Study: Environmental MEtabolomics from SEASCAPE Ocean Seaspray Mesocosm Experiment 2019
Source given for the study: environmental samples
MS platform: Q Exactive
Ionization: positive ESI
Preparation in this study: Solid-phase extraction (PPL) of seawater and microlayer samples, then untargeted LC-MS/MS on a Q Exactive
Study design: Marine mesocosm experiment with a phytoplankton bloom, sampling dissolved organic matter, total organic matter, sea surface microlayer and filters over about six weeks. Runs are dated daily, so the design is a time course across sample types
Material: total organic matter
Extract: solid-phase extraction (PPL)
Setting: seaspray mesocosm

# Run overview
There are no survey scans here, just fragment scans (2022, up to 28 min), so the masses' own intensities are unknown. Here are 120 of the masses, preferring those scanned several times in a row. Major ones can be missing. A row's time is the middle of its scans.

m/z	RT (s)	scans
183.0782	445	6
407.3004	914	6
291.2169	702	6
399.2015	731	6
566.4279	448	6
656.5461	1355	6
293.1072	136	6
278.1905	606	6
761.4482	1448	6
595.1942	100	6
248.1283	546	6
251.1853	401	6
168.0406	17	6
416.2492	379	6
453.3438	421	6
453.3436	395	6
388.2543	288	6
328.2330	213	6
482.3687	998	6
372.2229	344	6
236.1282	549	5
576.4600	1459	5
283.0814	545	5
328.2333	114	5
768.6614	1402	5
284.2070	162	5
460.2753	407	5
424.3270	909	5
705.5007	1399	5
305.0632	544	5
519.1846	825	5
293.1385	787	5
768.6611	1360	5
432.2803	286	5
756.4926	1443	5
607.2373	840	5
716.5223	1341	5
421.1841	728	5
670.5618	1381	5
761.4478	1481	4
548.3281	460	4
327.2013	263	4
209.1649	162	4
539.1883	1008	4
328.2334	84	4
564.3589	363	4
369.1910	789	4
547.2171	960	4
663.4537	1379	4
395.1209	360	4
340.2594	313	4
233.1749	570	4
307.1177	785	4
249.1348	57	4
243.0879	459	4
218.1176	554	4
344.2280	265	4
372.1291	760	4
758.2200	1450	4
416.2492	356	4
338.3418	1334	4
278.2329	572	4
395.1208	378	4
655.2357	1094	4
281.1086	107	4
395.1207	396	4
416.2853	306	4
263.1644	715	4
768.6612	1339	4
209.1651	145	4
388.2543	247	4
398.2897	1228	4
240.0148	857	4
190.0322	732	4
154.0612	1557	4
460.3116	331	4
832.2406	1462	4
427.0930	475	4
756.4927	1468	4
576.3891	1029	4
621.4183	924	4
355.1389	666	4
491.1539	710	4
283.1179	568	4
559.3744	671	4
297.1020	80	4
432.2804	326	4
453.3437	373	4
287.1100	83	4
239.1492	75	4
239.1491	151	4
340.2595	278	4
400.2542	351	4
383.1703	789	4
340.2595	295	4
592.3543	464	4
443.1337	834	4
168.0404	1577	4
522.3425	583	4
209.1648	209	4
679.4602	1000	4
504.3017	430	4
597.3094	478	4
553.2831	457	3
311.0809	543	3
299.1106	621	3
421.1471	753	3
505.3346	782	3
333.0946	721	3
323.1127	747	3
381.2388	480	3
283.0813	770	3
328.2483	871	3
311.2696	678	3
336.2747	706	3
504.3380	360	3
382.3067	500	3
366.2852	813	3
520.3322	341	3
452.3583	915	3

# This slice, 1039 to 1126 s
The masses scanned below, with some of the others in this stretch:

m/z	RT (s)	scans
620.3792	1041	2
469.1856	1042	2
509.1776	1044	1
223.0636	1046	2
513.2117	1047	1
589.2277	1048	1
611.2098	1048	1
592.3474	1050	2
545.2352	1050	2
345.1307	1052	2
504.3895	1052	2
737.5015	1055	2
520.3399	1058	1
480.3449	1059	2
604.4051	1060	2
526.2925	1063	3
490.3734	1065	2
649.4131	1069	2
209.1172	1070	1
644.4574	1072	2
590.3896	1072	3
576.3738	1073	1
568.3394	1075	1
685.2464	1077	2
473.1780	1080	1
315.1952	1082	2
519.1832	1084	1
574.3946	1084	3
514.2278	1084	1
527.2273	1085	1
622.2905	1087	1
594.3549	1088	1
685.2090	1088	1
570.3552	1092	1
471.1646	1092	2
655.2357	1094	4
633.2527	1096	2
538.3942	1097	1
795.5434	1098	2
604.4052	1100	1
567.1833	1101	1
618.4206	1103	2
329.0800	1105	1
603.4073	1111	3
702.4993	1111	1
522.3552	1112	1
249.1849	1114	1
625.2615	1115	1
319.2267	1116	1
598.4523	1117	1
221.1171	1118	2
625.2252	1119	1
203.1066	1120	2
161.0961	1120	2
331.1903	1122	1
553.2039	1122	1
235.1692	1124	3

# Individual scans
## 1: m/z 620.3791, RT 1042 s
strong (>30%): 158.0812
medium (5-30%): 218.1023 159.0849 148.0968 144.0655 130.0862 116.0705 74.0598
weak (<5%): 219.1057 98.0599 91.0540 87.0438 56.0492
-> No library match. Candidate ion formulas, none certain: C34H54NO9+ 0.74. Assuming C34H54NO9+: assigned product ions: 218.1023 C9H16NO5+, 158.0812 C7H12NO3+.

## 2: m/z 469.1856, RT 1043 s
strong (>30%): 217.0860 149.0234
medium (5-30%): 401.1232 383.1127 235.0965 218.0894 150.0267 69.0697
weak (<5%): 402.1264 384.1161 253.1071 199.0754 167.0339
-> Tentative composition C26H29O8+. Estimated probability 0.58.
Peaks: 69.0697: C5H9+ | 149.0234: C8H5O3+ | 217.0860: C13H13O3+ | 235.0965: C13H15O4+ | 383.1127: C21H19O7+ loss of C5H10O | 401.1232: C21H21O8+ loss of C5H8

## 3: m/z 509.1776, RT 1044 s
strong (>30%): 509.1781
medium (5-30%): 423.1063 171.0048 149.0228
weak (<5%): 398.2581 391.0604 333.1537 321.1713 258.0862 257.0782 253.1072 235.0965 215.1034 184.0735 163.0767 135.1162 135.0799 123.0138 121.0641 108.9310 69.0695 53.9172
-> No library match. No formula scored well. Fragments with one fitting formula: 149.0228 C8H5O3+, 135.1162 C10H15+, 135.0799 C9H11O+, 69.0695 C5H9+. Possible markers: 149.0228 (phthalate).

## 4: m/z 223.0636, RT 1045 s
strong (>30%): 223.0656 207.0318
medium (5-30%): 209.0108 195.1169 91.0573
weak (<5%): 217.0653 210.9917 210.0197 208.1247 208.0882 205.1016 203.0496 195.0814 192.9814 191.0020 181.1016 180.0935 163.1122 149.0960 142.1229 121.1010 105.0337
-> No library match. No formula scored well.

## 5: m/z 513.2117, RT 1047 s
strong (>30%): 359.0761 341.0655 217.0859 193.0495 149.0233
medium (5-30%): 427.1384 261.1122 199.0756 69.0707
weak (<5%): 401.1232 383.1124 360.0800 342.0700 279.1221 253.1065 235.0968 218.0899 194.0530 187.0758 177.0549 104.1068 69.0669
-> Tentative composition C28H33O9+. Estimated probability 0.56.
Peaks: 69.0707: C5H9+ | 149.0233: C8H5O3+ | 193.0495: C10H9O4+ | 199.0756: C13H11O2+ | 217.0859: C13H13O3+ | 261.1122: C15H17O4+ | 341.0655: C18H13O7+ loss of C10H20O2 | 359.0761: C18H15O8+ loss of C10H18O | 427.1384: C23H23O8+ loss of C5H10O

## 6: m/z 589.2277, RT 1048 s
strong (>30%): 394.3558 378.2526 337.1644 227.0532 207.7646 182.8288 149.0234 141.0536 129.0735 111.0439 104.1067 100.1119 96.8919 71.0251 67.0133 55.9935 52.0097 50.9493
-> Tentative composition C30H37O12+. This scan alone may not settle the call.

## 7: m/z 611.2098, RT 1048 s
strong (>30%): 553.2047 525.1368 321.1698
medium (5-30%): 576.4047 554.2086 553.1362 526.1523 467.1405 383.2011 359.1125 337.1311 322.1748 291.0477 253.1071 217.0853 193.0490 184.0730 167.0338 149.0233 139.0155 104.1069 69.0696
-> C30H36NaO12+; most likely C30H36O12 as [M+Na]+. No structure assigned. Estimated probability 0.89.
Peaks: 69.0696: C5H9+ | 149.0233: C8H5O3+ | 167.0338: C8H7O4+ | 193.0490: C10H9O4+ | 217.0853: C13H13O3+ | 253.1071: C13H17O5+ | 291.0477: C12H12NaO7+ | 321.1698: C18H25O5+ | 359.1125: C19H19O7+ | 383.2011: C27H27O2+ | 525.1368: C25H26NaO11+ loss of C5H10O | 553.2047: C28H34NaO10+ loss of C2H2O2

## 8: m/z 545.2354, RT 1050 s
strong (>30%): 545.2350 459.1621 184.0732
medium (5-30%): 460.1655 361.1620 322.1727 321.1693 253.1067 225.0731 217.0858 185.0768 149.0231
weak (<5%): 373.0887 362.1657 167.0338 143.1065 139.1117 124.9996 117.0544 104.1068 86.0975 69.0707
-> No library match. Candidate ion formulas, none certain: C25H41N2O7S2+ 0.16. Fragments with one fitting formula: 117.0544 C5H9O3+, 104.1068 C5H14NO+.

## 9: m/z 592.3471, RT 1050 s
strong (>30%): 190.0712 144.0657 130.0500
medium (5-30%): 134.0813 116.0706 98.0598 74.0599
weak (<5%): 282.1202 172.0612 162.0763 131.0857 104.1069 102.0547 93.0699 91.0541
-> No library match. Candidate ion formulas, none certain: C32H50NO9+ 0.46. Fragments with one fitting formula: 144.0657 C6H10NO3+, 134.0813 C5H12NO3+, 130.0500 C5H8NO3+, 116.0706 C5H10NO2+, 98.0598 C5H8NO+, 74.0599 C3H8NO+.

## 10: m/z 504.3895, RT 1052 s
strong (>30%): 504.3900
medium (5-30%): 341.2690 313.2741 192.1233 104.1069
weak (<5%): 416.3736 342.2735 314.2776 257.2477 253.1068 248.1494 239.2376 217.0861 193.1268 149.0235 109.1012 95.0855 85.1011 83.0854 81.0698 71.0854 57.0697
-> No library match. Candidate ion formulas, none certain: C27H54NO7+ 0.81. Assuming C27H54NO7+: assigned product ions: 416.3736 C24H50NO4+, 341.2690 C20H37O4+, 313.2741 C19H37O3+, 257.2477 C16H33O2+, 253.1068 C13H17O5+, 248.1494 C11H22NO5+, 239.2376 C16H31O+, 217.0861 C13H13O3+, 192.1233 C8H18NO4+, 149.0235 C8H5O3+, 109.1012 C8H13+, 95.0855 C7H11+, 85.1011 C6H13+, 83.0854 C6H11+, 81.0698 C6H9+, 71.0854 C5H11+, 57.0697 C4H9+.

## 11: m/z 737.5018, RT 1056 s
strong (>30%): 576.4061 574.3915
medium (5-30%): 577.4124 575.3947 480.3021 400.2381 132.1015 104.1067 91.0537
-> Tentative composition C36H74NaO13+. This ion alone may not settle the call.

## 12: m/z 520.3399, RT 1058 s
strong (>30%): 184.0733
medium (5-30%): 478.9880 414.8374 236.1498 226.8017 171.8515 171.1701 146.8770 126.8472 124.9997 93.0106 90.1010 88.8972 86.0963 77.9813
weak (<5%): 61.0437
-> Likely the lipid LPC 18:2 (C26H50NO7P, [M+H]+). Estimated probability 0.77.
Peaks: 86.0963: C5H12N+ | 124.9997: C2H6O4P+ | 184.0733: C5H15NO4P+

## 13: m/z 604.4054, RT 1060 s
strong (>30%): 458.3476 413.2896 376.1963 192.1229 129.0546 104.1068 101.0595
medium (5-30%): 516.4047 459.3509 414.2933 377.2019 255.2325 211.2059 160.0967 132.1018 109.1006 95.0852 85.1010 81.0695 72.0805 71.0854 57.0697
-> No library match. Candidate ion formulas, none certain: C31H58NO10+ 0.70. Assuming C31H58NO10+: assigned product ions: 458.3476 C25H48NO6+, 413.2896 C23H41O6+, 376.1963 C17H30NO8+, 255.2325 C16H31O2+, 211.2059 C14H27O+, 192.1229 C8H18NO4+, 160.0967 C7H14NO3+, 129.0546 C6H9O3+, 109.1006 C8H13+, 101.0595 C5H9O2+, 95.0852 C7H11+, 85.1010 C6H13+, 81.0695 C6H9+, 71.0854 C5H11+, 57.0697 C4H9+. Losses from the precursor: C6H10O4 to 458.3476.

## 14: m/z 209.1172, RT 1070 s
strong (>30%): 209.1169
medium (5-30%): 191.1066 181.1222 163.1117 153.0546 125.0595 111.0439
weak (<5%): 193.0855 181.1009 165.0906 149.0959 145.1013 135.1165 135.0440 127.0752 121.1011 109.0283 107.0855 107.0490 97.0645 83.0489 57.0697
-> Ion formula C12H17O3+; adduct and structure open. Estimated probability 1.00.
Peaks: 57.0697: C4H9+ loss of C8H8O3 | 83.0489: C5H7O+ loss of C7H10O2 | 97.0645: C6H9O+ loss of C6H8O2 | 107.0490: C7H7O+ loss of C5H10O2 | 107.0855: C8H11+ loss of C4H6O3 | 109.0283: C6H5O2+ loss of C6H12O | 111.0439: C6H7O2+ loss of C6H10O | 121.1011: C9H13+ loss of C3H4O3 | 125.0595: C7H9O2+ loss of C5H8O | 127.0752: C7H11O2+ loss of C5H6O | 135.0440: C8H7O2+ loss of C4H10O | 135.1165: C10H15+ loss of C2H2O3 | 145.1013: C11H13+ loss of CH2O2 + H2O | 149.0959: C10H13O+ loss of C2H4O2 | 153.0546: C8H9O3+ loss of C4H8 | 163.1117: C11H15O+ loss of CH2O2 | 165.0906: C10H13O2+ loss of C2H4O | 181.1222: C11H17O2+ loss of CO | 191.1066: C12H15O2+ loss of H2O | 193.0855: C11H13O3+ loss of CH4 | 209.1169: precursor

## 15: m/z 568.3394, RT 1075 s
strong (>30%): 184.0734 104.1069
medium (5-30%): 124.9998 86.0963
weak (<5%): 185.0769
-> [M+H]+ of LPC 22:6, C30H50NO7P (rule-based lipid annotation).
Peaks: 86.0963: C5H12N+ | 104.1069: C5H14NO+ | 124.9998: C2H6O4P+ | 184.0734: C5H15NO4P+

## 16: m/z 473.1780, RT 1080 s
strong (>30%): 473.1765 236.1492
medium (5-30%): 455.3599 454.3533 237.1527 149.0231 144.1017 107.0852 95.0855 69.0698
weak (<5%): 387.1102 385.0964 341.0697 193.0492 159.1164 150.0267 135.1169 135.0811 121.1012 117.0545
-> Tentative composition C23H30NaO9+. This scan alone may not settle the call.

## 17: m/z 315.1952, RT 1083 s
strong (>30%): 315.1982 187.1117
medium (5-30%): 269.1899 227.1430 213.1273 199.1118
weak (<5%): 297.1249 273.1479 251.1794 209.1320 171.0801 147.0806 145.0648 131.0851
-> [M+H]+, C20H26O3, CC(C)c1ccc2c(c1)C(=O)CC1C(C)(C(=O)O)CCCC21C, 1,4a-dimethyl-9-oxo-7-propan-2-yl-3,4,10,10a-tetrahydro-2H-phenanthrene-1-carboxylic acid [level 2]. Compound class: Lipids and lipid-like molecules > Prenol lipids.
Peaks: 131.0851: C10H11+ loss of C10H16O3 | 145.0648: C10H9O+ loss of C10H18O2 | 147.0806: C10H11O+ loss of C10H16O2 | 171.0801: C12H11O+ loss of C8H16O2 | 187.1117: C13H15O+ loss of C7H12O2 | 199.1118: C14H15O+ loss of C6H12O2 | 209.1320: C16H17+ loss of C4H10O3 | 213.1273: C15H17O+ loss of C5H10O2 | 227.1430: C16H19O+ loss of C4H8O2 | 251.1794: C19H23+ loss of CH2O2 + H2O | 269.1899: C19H25O+ loss of CH2O2 | 273.1479: C17H21O3+ loss of C3H6 | 315.1982: precursor

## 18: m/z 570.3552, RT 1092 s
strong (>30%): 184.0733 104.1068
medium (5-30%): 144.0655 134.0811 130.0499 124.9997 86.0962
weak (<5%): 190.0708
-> Level 3: LPC 22:5 | C30H52NO7P | [M+H]+.
Peaks: 86.0962: C5H12N+ | 104.1068: C5H14NO+ | 124.9997: C2H6O4P+ | 130.0499: C5H8NO3+ | 134.0811: C5H12NO3+ | 144.0655: C6H10NO3+ | 184.0733: C5H15NO4P+

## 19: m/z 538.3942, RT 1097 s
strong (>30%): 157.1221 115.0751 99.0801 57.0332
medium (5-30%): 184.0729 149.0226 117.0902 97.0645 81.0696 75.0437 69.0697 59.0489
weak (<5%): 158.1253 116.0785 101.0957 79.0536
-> C27H56NO9+; most likely C27H52O9 as [M+NH4]+. No structure assigned. Estimated probability 0.93. Likely class: Organooxygen compounds.
Peaks: 57.0332: C3H5O+ | 59.0489: C3H7O+ | 69.0697: C5H9+ | 75.0437: C3H7O2+ | 79.0536: C6H7+ | 81.0696: C6H9+ | 97.0645: C6H9O+ | 99.0801: C6H11O+ | 115.0751: C6H11O2+ | 117.0902: C6H13O2+ | 149.0226: C8H5O3+ | 157.1221: C9H17O2+

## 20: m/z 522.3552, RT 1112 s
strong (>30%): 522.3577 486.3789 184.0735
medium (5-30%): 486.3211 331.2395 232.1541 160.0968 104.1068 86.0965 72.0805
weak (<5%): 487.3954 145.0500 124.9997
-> Level 3: LPC 18:1 | C26H52NO7P | [M+H]+. Double-bond position and branching are not determined.
Peaks: 72.0805: C4H10N+ | 86.0965: C5H12N+ | 104.1068: C5H14NO+ | 160.0968: C7H14NO3+ | 184.0735: C5H15NO4P+ | 232.1541: C11H22NO4+ | 331.2395: C18H36O3P+ loss of C8H17NO4 | 522.3577: precursor

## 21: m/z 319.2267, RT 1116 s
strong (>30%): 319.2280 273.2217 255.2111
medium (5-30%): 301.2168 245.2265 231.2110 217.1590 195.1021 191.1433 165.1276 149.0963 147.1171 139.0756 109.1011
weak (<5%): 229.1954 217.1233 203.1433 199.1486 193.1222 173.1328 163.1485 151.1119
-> C20H31O3+; most likely C20H30O3 as [M+H]+. No structure assigned. Estimated probability 0.95. Likely class: Prenol lipids.
Peaks: 109.1011: C8H13+ | 139.0756: C8H11O2+ loss of C12H20O | 147.1171: C11H15+ loss of C9H16O3 | 149.0963: C10H13O+ loss of C10H18O2 | 151.1119: C10H15O+ loss of C10H16O2 | 163.1485: C12H19+ loss of C8H12O3 | 165.1276: C11H17O+ loss of C9H14O2 | 173.1328: C13H17+ loss of C7H14O3 | 191.1433: C13H19O+ loss of C7H12O2 | 193.1222: C12H17O2+ loss of C8H14O | 195.1021: C11H15O3+ loss of C9H16 | 199.1486: C15H19+ loss of C5H12O3 | 203.1433: C14H19O+ loss of C6H12O2 | 217.1590: C15H21O+ loss of C5H10O2 | 229.1954: C17H25+ loss of C3H6O3 | 231.2110: C17H27+ loss of C3H4O3 | 245.2265: C18H29+ loss of C2H2O3 | 255.2111: C19H27+ loss of CH2O2 + H2O | 273.2217: C19H29O+ loss of CH2O2 | 301.2168: C20H29O2+ loss of H2O | 319.2280: precursor

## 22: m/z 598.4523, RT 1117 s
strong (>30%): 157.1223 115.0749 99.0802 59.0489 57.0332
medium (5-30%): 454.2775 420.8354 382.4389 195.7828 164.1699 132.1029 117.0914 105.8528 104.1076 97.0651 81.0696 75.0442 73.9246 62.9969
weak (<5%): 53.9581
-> C30H64NO10+; most likely C30H60O10 as [M+NH4]+. No structure assigned. Estimated probability 0.93. Likely class: Organooxygen compounds.
Peaks: 57.0332: C3H5O+ | 59.0489: C3H7O+ | 75.0442: C3H7O2+ | 81.0696: C6H9+ | 97.0651: C6H9O+ | 99.0802: C6H11O+ | 115.0749: C6H11O2+ | 117.0914: C6H13O2+ | 157.1223: C9H17O2+
Chance of each structure for C30H60O10 [M+NH4]+: C=CCOCC(C)OCC(C)OCC(C)OCC(C)OCC(C)OCC(C)OCC(C)OCC(C)OCC(C)O (in silico): 0.18 | C=CCOC(C)COC(C)COC(C)COC(C)COC(C)COC(C)COC(C)COC(C)COC(C)CO (in silico): 0.05 | not listed: 0.77

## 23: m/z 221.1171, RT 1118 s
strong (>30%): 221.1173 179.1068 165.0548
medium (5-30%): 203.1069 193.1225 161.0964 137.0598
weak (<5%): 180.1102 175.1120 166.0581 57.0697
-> Ion formula C13H17O3+; adduct and structure open. Estimated probability 1.00.
Peaks: 137.0598: C8H9O2+ loss of C5H8O | 161.0964: C11H13O+ loss of C2H4O2 | 165.0548: C9H9O3+ loss of C4H8 | 175.1120: C12H15O+ loss of CH2O2 | 179.1068: C11H15O2+ loss of C2H2O | 193.1225: C12H17O2+ loss of CO | 203.1069: C13H15O2+ loss of H2O | 221.1173: precursor

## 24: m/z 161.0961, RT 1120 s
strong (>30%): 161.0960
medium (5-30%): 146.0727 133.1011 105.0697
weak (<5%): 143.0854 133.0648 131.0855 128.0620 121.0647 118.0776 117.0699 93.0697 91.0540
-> Ion formula C11H13O+; adduct and structure open. Estimated probability 1.00.
Peaks: 91.0540: C7H7+ loss of C4H6O | 93.0697: C7H9+ loss of C4H4O | 105.0697: C8H9+ loss of C3H4O | 117.0699: C9H9+ loss of C2H4O | 121.0647: C8H9O+ loss of C3H4 | 131.0855: C10H11+ loss of CH2O | 133.0648: C9H9O+ loss of C2H4 | 133.1011: C10H13+ loss of CO | 143.0854: C11H11+ loss of H2O | 146.0727: C10H10O+• | 161.0960: precursor

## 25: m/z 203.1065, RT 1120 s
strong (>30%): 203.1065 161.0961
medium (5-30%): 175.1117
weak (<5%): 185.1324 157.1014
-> Ion formula C13H15O2+; adduct and structure open. Estimated probability 1.00.
Peaks: 161.0961: C11H13O+ loss of C2H2O | 175.1117: C12H15O+ loss of CO | 203.1065: precursor

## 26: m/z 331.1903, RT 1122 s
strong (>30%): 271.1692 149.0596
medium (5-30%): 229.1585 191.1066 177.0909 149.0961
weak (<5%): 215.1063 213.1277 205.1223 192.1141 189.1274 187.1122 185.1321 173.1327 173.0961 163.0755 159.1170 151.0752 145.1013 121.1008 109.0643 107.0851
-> Ion formula C20H27O4+; adduct and structure open. Estimated probability 1.00.
Peaks: 121.1008: C9H13+ | 149.0596: C9H9O2+ loss of C11H18O2 | 149.0961: C10H13O+ loss of C10H14O3 | 173.0961: C12H13O+ loss of C8H14O3 | 177.0909: C11H13O2+ loss of C9H14O2 | 191.1066: C12H15O2+ loss of C8H12O2 | 229.1585: C16H21O+ loss of C4H6O3 | 271.1692: C18H23O2+ loss of C2H4O2

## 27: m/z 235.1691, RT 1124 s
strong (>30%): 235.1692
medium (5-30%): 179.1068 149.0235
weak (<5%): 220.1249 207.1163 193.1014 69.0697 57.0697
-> C15H23O2+; most likely C15H22O2 as [M+H]+. No structure assigned. Estimated probability 0.98.
Peaks: 57.0697: C4H9+ loss of C11H14O2 | 69.0697: C5H9+ loss of C10H14O2 | 179.1068: C11H15O2+ loss of C4H8 | 235.1692: precursor
Chance of each structure for C15H22O2 [M+H]+: 3,5-Ditert-butyl-4-hydroxybenzaldehyde, CC(C)(C)c1cc(C=O)cc(C(C)(C)C)c1O: 0.50 | 3,5-Di-tert-butylsalicylaldehyde, CC(C)(C)c1cc(C=O)c(O)c(C(C)(C)C)c1: 0.18 | 3,5-Di-tert-butylbenzoic acid, CC(C)(C)c1cc(C(=O)O)cc(C(C)(C)C)c1: 0.04 | not listed: 0.28

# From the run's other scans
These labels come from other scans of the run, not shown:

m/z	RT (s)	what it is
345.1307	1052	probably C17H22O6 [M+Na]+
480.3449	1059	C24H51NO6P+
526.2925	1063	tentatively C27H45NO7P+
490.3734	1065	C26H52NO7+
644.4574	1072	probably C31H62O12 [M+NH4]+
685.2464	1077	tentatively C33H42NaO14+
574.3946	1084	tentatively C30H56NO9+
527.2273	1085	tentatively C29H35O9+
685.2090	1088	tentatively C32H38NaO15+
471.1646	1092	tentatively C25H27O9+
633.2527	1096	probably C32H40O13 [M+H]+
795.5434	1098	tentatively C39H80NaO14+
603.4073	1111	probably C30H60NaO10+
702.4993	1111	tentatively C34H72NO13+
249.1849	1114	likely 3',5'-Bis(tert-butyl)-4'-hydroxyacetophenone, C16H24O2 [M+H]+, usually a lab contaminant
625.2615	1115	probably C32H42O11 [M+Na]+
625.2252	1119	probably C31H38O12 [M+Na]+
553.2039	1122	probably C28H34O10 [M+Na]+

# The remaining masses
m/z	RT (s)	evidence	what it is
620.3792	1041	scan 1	unassigned
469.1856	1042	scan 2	tentatively C26H29O8+
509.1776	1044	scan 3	unassigned
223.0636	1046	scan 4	unassigned
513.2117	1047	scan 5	tentatively C28H33O9+
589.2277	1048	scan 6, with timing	probably [M+H]+ of the molecule that gives 611.2098 (C30H36O12)
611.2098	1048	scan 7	probably C30H36O12 [M+Na]+
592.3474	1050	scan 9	unassigned
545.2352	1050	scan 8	unassigned
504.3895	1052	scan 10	unassigned
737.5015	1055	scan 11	tentatively C36H74NaO13+
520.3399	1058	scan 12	likely LPC 18:2, C26H50NO7P [M+H]+
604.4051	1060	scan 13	unassigned
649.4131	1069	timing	probably [M+Na]+ of the molecule that gives 644.4574 (C31H62O12)
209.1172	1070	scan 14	C12H17O3+
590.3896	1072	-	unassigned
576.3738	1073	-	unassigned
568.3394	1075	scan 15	LPC 22:6, C30H50NO7P [M+H]+
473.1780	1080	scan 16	tentatively C23H30NaO9+
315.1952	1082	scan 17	putatively 1,4a-dimethyl-9-oxo-7-propan-2-yl-3,4,10,10a-tetrahydro-2H-phenanthrene-1-carboxylic acid, C20H26O3 [M+H]+
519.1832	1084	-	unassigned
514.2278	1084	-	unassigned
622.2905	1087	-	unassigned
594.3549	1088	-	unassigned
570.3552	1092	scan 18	LPC 22:5, C30H52NO7P [M+H]+
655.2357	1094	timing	probably [M+Na]+ of the molecule that gives 633.2527 (C32H40O13)
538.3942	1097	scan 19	probably C27H52O9 [M+NH4]+
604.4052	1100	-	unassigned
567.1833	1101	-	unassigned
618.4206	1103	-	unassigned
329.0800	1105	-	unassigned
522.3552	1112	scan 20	LPC 18:1, C26H52NO7P [M+H]+
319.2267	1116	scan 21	probably C20H30O3 [M+H]+
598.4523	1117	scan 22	probably C30H60O10 [M+NH4]+
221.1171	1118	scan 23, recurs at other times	C13H17O3+ (perhaps background, or a peak's tail)
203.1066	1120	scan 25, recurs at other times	C13H15O2+ (perhaps background, or a peak's tail)
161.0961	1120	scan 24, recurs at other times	C11H13O+ (perhaps background, or a peak's tail)
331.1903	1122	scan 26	C20H27O4+
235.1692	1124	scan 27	probably C15H22O2 [M+H]+

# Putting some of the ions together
- At 1048 s, 2 masses probably come from one molecule, C30H36O12: 611.2098 [M+Na]+ and 589.2277 [M+H]+.
- At 1072 s, 2 masses probably come from one molecule, C31H62O12: 644.4574 [M+NH4]+ and 649.4131 [M+Na]+.
- At 1096 s, 2 masses probably come from one molecule, C32H40O13: 633.2527 [M+H]+ and 655.2357 [M+Na]+.